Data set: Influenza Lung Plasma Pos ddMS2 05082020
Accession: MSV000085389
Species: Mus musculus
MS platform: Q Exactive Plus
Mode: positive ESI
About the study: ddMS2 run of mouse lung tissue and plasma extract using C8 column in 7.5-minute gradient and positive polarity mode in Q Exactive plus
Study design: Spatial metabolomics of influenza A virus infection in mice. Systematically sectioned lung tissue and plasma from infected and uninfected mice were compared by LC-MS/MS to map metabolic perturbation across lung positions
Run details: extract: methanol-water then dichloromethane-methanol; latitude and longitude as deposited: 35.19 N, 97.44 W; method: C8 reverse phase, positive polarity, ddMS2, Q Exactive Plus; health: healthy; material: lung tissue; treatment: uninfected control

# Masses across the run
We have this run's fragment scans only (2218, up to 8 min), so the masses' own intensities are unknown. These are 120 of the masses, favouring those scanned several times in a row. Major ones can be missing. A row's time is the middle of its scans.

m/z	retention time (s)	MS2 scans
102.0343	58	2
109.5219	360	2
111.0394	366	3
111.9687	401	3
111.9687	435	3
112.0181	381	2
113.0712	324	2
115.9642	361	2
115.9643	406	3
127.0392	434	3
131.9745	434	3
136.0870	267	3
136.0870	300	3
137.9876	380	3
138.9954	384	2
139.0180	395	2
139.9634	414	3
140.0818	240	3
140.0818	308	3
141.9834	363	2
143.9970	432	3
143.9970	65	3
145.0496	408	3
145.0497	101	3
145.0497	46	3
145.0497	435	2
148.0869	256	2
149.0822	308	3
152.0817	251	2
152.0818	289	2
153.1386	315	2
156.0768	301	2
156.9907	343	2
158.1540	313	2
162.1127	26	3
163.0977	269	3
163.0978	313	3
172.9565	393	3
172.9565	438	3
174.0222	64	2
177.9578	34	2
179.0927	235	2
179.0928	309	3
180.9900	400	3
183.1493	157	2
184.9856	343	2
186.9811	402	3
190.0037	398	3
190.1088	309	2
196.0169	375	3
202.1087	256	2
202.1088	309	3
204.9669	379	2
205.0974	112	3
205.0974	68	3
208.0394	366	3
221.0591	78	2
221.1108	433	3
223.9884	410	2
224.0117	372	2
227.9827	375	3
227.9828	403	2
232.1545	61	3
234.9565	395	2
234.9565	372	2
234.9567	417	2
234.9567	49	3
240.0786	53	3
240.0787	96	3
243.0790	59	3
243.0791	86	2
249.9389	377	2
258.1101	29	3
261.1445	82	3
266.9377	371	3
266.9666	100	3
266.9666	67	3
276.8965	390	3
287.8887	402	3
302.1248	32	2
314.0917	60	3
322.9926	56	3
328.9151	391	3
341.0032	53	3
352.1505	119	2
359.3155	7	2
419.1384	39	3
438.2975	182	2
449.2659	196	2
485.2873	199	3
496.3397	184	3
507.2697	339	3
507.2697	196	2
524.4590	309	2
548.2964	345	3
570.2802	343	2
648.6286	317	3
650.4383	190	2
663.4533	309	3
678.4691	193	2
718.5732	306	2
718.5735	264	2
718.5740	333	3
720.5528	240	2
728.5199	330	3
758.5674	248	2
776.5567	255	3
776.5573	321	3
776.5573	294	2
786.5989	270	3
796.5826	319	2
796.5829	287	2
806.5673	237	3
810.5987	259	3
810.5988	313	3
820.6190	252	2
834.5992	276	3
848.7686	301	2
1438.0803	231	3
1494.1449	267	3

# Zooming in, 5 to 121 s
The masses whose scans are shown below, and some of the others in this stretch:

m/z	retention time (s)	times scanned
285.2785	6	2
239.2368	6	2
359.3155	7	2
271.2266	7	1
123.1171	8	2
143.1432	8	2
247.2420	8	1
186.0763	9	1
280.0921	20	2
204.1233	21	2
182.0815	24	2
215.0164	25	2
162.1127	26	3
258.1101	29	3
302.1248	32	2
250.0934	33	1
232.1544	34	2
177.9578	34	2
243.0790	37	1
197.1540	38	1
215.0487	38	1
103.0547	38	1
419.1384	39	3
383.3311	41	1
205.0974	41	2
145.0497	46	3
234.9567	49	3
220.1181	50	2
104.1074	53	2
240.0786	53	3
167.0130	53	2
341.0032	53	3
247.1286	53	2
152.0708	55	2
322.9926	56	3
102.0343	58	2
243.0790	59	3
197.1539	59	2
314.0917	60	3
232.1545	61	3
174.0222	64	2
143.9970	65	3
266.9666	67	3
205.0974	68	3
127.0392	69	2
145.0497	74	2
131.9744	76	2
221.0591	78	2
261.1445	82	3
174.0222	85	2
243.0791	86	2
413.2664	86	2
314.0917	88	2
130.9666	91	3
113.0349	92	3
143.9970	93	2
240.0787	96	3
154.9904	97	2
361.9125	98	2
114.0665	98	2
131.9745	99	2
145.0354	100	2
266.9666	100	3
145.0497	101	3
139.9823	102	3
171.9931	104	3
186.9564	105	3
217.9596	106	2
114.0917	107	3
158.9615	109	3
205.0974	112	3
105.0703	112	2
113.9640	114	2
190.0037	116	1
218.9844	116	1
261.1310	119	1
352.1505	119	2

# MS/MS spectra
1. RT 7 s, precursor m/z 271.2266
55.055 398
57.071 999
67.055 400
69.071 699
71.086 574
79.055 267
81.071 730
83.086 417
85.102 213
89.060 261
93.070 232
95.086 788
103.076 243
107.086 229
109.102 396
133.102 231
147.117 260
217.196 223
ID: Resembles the [M+H-H2O]+ spectrum of MG 12:0 (m/z 257.2111); the precursor differs by +CH2. Ion formula C16H31O3+. Suggests one more CH2 (methylated form or homolog). The scaffold is a hypothesis.
Assigned peaks:
147.117 = C11H15+
133.102 = C10H13+
109.102 = C8H13+ loss of C8H18O3
107.086 = C8H11+
103.076 = C5H11O2+ loss of C11H20O
95.086 = C7H11+ loss of C9H20O3
93.070 = C7H9+
85.102 = C6H13+ loss of C10H18O3
83.086 = C6H11+ loss of C10H20O3
81.071 = C6H9+ loss of C10H22O3
79.055 = C6H7+
71.086 = C5H11+
69.071 = C5H9+
67.055 = C5H7+
57.071 = C4H9+
55.055 = C4H7+

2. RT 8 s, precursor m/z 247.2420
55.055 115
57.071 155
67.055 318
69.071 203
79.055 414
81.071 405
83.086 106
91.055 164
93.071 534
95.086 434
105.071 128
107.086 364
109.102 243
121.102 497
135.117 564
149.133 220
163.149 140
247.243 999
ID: Composition C18H31+; not identified further. Estimated probability 1.00.
Assigned peaks:
247.243 = precursor
163.149 = C12H19+ loss of C6H12
149.133 = C11H17+ loss of C7H14
135.117 = C10H15+ loss of C8H16
121.102 = C9H13+ loss of C9H18
109.102 = C8H13+ loss of C10H18
107.086 = C8H11+ loss of C10H20
105.071 = C8H9+ loss of C10H22
95.086 = C7H11+ loss of C11H20
93.071 = C7H9+ loss of C11H22
91.055 = C7H7+ loss of C11H24
83.086 = C6H11+ loss of C12H20
81.071 = C6H9+ loss of C12H22
79.055 = C6H7+ loss of C12H24
69.071 = C5H9+ loss of C13H22
67.055 = C5H7+ loss of C13H24
57.071 = C4H9+ loss of C14H22
55.055 = C4H7+ loss of C14H24

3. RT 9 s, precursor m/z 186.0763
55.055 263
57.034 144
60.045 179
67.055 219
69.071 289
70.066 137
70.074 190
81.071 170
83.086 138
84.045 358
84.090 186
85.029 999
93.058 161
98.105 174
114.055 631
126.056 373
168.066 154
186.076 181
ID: Composition C8H12NO4+; not identified further. Estimated probability 0.99.
Assigned peaks:
186.076 = precursor
168.066 = C8H10NO3+ loss of H2O
126.056 = C6H8NO2+ loss of C2H4O2
114.055 = C5H8NO2+ loss of C3H4O2
93.058 = C6H7N+•
85.029 = C4H5O2+ loss of C4H7NO2
84.045 = C4H6NO+ loss of C4H6O3
83.086 = C6H11+ loss of C2HNO4
81.071 = C6H9+ loss of C2H3NO4
70.066 = C4H8N+ loss of C4H4O4
69.071 = C5H9+ loss of C3H3NO4
67.055 = C5H7+ loss of C3H5NO4
60.045 = C2H6NO+ loss of C6H6O3
57.034 = C3H5O+ loss of C5H7NO3
55.055 = C4H7+ loss of C4H5NO4

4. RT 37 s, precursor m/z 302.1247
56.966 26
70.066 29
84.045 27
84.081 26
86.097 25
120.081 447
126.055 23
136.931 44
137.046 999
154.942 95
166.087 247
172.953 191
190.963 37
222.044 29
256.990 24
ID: Low-mass fragments fit 120.081 C8H10N+. Candidate ion formulas, none certain: C14H24NO2S2+, score 0.13.

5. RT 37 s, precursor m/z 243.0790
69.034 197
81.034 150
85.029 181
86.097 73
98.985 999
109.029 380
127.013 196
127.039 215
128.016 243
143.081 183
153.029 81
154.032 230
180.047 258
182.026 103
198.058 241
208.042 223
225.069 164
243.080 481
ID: Probably not a sample metabolite as such: iron adduct ion, FeC9H19N2O2+. Estimated probability 0.82.

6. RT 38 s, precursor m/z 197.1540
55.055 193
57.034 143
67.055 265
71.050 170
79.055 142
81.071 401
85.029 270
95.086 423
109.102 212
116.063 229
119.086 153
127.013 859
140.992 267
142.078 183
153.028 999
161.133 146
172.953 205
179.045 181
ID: Composition C12H21O2+; not identified further.

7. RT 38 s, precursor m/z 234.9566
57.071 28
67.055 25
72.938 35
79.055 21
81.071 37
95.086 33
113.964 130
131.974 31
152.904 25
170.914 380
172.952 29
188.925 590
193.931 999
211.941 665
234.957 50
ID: Likely inorganic or metal-containing ion. Estimated probability 0.80.

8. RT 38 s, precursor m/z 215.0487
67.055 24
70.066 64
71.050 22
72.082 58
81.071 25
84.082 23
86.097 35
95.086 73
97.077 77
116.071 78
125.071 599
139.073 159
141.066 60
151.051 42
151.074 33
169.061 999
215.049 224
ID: Best ion formula, uncertain: C8H11N2O3S+. This scan alone may not settle the call. Estimated probability 0.78.
Assigned peaks:
215.049 = precursor
169.061 = C7H9N2O3+ loss of CH2S
151.051 = C7H7N2O2+ loss of CH4OS
141.066 = C6H9N2O2+ loss of C2H2OS
125.071 = C6H9N2O+ loss of C2H2O2S
116.071 = C5H10NO2+ loss of C3HNOS
97.077 = C5H9N2+ loss of C3H2O3S
95.086 = C7H11+ loss of CN2O3S
70.066 = C4H8N+ loss of C4H3NO3S

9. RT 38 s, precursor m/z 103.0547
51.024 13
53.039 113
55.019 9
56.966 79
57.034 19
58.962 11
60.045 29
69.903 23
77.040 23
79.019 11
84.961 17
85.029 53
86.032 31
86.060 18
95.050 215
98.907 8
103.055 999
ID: Composition C8H7+; not identified further. This scan alone may not settle the call.

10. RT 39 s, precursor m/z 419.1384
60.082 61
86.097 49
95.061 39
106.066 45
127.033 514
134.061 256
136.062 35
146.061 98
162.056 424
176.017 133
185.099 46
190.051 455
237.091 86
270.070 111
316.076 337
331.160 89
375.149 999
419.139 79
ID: Candidate ion formulas, none certain: C19H23N4O5S+, score 0.68. The first would be C19H22N4O5S as [M+H]+. If C19H23N4O5S+: assigned ions: 375.149 C18H23N4O3S+, 331.160 C17H23N4OS+, 316.076 C15H14N3O3S+, 190.051 C10H8NO3+, 176.017 C9H6NOS+, 162.056 C9H8NO2+, 146.061 C9H8NO+, 134.061 C8H8NO+, 127.033 C5H7N2S+, 106.066 C7H8N+, 86.097 C5H12N+, 60.082 C3H10N+.

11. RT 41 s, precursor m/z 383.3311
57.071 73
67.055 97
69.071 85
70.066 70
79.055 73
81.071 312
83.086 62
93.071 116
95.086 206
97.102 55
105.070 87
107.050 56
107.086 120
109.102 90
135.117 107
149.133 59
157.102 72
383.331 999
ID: Low-mass fragments fit 157.102 C12H13+, 149.133 C11H17+, 135.117 C10H15+, 109.102 C8H13+, 107.086 C8H11+, 107.050 C7H7O+, 105.070 C8H9+, 97.102 C7H13+, 95.086 C7H11+, 93.071 C7H9+, 83.086 C6H11+, 81.071 C6H9+, 79.055 C6H7+, 70.066 C4H8N+, 69.071 C5H9+, 67.055 C5H7+, 57.071 C4H9+.

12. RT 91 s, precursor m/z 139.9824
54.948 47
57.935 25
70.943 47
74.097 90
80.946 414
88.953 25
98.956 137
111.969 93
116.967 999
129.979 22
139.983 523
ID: Likely inorganic or metal-containing ion. Estimated probability 0.80.

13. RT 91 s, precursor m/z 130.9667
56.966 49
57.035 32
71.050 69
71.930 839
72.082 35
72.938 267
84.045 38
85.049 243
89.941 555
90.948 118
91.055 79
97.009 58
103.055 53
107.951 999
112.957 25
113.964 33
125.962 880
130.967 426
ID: Likely inorganic or metal-containing ion. Estimated probability 0.80.

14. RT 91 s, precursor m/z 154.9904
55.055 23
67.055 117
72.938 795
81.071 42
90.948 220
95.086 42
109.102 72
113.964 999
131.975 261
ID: Likely inorganic or metal-containing ion. Estimated probability 0.80.

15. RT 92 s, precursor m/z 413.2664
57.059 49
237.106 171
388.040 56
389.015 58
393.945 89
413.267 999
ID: Composition C24H38NaO4+; not identified further. This scan alone may not settle the call.

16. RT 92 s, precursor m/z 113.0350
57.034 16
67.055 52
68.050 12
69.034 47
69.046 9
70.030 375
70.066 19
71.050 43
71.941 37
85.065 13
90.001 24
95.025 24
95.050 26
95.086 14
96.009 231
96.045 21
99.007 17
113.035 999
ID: [M+H]+ of C4H4N2O2, probably Uracil, O=c1cc[nH]c(=O)[nH]1. Estimated probability 0.78. Class: Diazines.
Assigned peaks:
113.035 = precursor
96.009 = C4H2NO2+ loss of NH3
95.025 = C4H3N2O+ loss of H2O
70.030 = C3H4NO+ loss of HNCO
57.034 = C3H5O+ loss of CN2O
Structure candidates for C4H4N2O2 [M+H]+, most likely first:
Uracil, O=c1cc[nH]c(=O)[nH]1 (78%)
something else (22%)

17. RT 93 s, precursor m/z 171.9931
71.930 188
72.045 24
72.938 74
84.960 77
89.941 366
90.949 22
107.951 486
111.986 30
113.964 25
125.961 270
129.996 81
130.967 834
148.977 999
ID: Likely inorganic or metal-containing ion. Estimated probability 0.80.

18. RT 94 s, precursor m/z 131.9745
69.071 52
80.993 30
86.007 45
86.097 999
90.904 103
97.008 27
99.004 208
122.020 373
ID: Unassigned.

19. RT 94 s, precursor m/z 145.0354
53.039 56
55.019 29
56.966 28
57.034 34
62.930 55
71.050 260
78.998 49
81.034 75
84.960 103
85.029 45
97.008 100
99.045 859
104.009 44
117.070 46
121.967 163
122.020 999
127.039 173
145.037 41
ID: No annotation.

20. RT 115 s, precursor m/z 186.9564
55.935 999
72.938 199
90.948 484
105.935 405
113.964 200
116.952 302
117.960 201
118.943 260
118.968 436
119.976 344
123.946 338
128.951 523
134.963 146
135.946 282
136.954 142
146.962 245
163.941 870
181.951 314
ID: Likely inorganic or metal-containing ion. Estimated probability 0.80.

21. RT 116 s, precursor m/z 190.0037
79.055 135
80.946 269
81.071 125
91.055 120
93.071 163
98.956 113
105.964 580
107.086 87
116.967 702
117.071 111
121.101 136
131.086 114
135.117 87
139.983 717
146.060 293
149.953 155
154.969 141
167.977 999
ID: Likely inorganic or metal-containing ion. This scan alone may not settle the call. Estimated probability 0.78.

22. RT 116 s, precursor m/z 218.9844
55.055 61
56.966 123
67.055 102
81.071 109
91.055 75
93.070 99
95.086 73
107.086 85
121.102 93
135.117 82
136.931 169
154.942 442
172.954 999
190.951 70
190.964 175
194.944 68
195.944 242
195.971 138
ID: Likely inorganic or metal-containing ion. This scan alone may not settle the call. Estimated probability 0.78.

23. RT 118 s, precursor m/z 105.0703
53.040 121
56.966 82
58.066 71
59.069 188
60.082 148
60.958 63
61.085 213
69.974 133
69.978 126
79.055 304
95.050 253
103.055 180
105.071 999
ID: Composition C8H9+; not identified further.

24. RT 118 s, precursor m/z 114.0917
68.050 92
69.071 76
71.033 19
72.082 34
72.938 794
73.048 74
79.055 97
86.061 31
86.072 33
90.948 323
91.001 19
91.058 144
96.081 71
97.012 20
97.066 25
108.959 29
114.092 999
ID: Ion C6H12NO+, likely [M+H]+ of C6H11NO; structure open.

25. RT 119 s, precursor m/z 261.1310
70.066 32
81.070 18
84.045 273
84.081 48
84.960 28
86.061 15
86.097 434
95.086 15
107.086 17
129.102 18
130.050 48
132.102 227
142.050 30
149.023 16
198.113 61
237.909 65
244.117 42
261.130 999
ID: Likely inorganic or metal-containing ion. This scan alone may not settle the call. Estimated probability 0.78.

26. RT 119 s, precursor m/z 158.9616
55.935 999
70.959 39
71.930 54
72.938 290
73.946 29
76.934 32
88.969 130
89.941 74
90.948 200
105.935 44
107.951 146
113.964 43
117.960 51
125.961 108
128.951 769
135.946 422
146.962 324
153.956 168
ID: Likely salt cluster ion. Estimated probability 0.80.

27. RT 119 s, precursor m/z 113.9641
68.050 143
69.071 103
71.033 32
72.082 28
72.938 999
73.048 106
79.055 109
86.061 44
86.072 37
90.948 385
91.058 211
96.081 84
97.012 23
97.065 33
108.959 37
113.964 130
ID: Probably not a sample metabolite as such: iron adduct ion, FeC2H4NO+. Estimated probability 0.97.

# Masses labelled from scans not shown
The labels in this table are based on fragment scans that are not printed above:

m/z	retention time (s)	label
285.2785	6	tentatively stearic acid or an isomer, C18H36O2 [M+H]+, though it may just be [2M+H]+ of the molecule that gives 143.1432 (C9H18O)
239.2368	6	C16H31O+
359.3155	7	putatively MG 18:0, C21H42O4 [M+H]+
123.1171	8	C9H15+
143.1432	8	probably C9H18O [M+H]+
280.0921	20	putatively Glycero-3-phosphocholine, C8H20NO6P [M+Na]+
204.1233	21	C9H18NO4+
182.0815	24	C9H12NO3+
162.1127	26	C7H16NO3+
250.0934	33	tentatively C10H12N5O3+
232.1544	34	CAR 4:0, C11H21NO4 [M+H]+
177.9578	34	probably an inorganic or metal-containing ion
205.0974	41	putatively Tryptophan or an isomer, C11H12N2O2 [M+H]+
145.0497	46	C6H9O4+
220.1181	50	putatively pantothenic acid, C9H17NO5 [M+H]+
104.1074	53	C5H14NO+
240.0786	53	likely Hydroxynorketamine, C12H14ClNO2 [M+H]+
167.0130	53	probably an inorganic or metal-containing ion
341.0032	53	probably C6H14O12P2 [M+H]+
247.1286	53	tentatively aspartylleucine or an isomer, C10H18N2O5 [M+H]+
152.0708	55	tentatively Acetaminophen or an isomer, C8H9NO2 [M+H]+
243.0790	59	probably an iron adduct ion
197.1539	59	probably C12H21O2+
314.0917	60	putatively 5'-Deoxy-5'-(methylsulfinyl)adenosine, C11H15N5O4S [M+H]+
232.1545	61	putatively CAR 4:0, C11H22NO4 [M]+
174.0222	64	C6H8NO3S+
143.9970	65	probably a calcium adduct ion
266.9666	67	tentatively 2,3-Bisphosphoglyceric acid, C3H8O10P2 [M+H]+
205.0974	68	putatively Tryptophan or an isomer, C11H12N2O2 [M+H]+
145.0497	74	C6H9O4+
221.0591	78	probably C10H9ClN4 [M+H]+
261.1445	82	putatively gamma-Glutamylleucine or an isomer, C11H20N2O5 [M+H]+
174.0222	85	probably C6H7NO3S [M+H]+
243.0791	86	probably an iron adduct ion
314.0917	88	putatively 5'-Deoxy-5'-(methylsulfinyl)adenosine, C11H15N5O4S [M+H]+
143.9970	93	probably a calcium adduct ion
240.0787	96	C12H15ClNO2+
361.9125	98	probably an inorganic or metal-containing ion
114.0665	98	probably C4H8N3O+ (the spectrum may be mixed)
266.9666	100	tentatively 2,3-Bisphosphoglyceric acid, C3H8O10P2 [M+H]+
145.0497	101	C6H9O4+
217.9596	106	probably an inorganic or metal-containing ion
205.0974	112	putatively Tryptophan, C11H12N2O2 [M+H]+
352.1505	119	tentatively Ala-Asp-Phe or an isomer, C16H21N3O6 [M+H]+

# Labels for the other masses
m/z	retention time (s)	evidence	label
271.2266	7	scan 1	C16H31O3+
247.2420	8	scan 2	C18H31+
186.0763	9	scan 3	C8H12NO4+
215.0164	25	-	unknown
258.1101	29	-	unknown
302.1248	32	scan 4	unknown
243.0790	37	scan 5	probably an iron adduct ion
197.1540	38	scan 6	probably C12H21O2+
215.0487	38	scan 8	tentatively C8H11N2O3S+
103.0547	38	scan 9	probably C8H7+
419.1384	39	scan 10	unknown
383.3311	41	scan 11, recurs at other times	unknown (perhaps background, or a peak's tail)
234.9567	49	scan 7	probably an inorganic or metal-containing ion
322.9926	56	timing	probably [M+H-H2O]+ of the molecule that gives 341.0032 (C6H14O12P2)
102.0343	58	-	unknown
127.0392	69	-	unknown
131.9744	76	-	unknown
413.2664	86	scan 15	probably C24H38NaO4+
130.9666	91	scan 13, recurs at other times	probably an inorganic or metal-containing ion (perhaps background, or a peak's tail)
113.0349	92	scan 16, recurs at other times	likely Uracil, C4H4N2O2 [M+H]+ (perhaps background, or a peak's tail)
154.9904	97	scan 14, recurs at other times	probably an inorganic or metal-containing ion (perhaps background, or a peak's tail)
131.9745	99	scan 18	unknown
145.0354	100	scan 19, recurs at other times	unknown (perhaps background, or a peak's tail)
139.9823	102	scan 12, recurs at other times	probably an inorganic or metal-containing ion (perhaps background, or a peak's tail)
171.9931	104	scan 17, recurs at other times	probably an inorganic or metal-containing ion (perhaps background, or a peak's tail)
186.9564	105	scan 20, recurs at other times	probably an inorganic or metal-containing ion (perhaps background, or a peak's tail)
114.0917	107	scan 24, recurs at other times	probably C6H11NO [M+H]+ (perhaps background, or a peak's tail)
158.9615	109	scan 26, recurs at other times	probably a salt cluster ion (perhaps background, or a peak's tail)
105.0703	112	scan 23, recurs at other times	probably C8H9+ (perhaps background, or a peak's tail)
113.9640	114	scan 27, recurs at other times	probably an iron adduct ion (perhaps background, or a peak's tail)
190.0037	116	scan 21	probably an inorganic or metal-containing ion
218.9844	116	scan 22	probably an inorganic or metal-containing ion
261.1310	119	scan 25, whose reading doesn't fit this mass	unknown

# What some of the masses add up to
- At 53 s, 2 masses probably come from one molecule, C6H14O12P2: 341.0032 [M+H]+ and 322.9926 [M+H-H2O]+.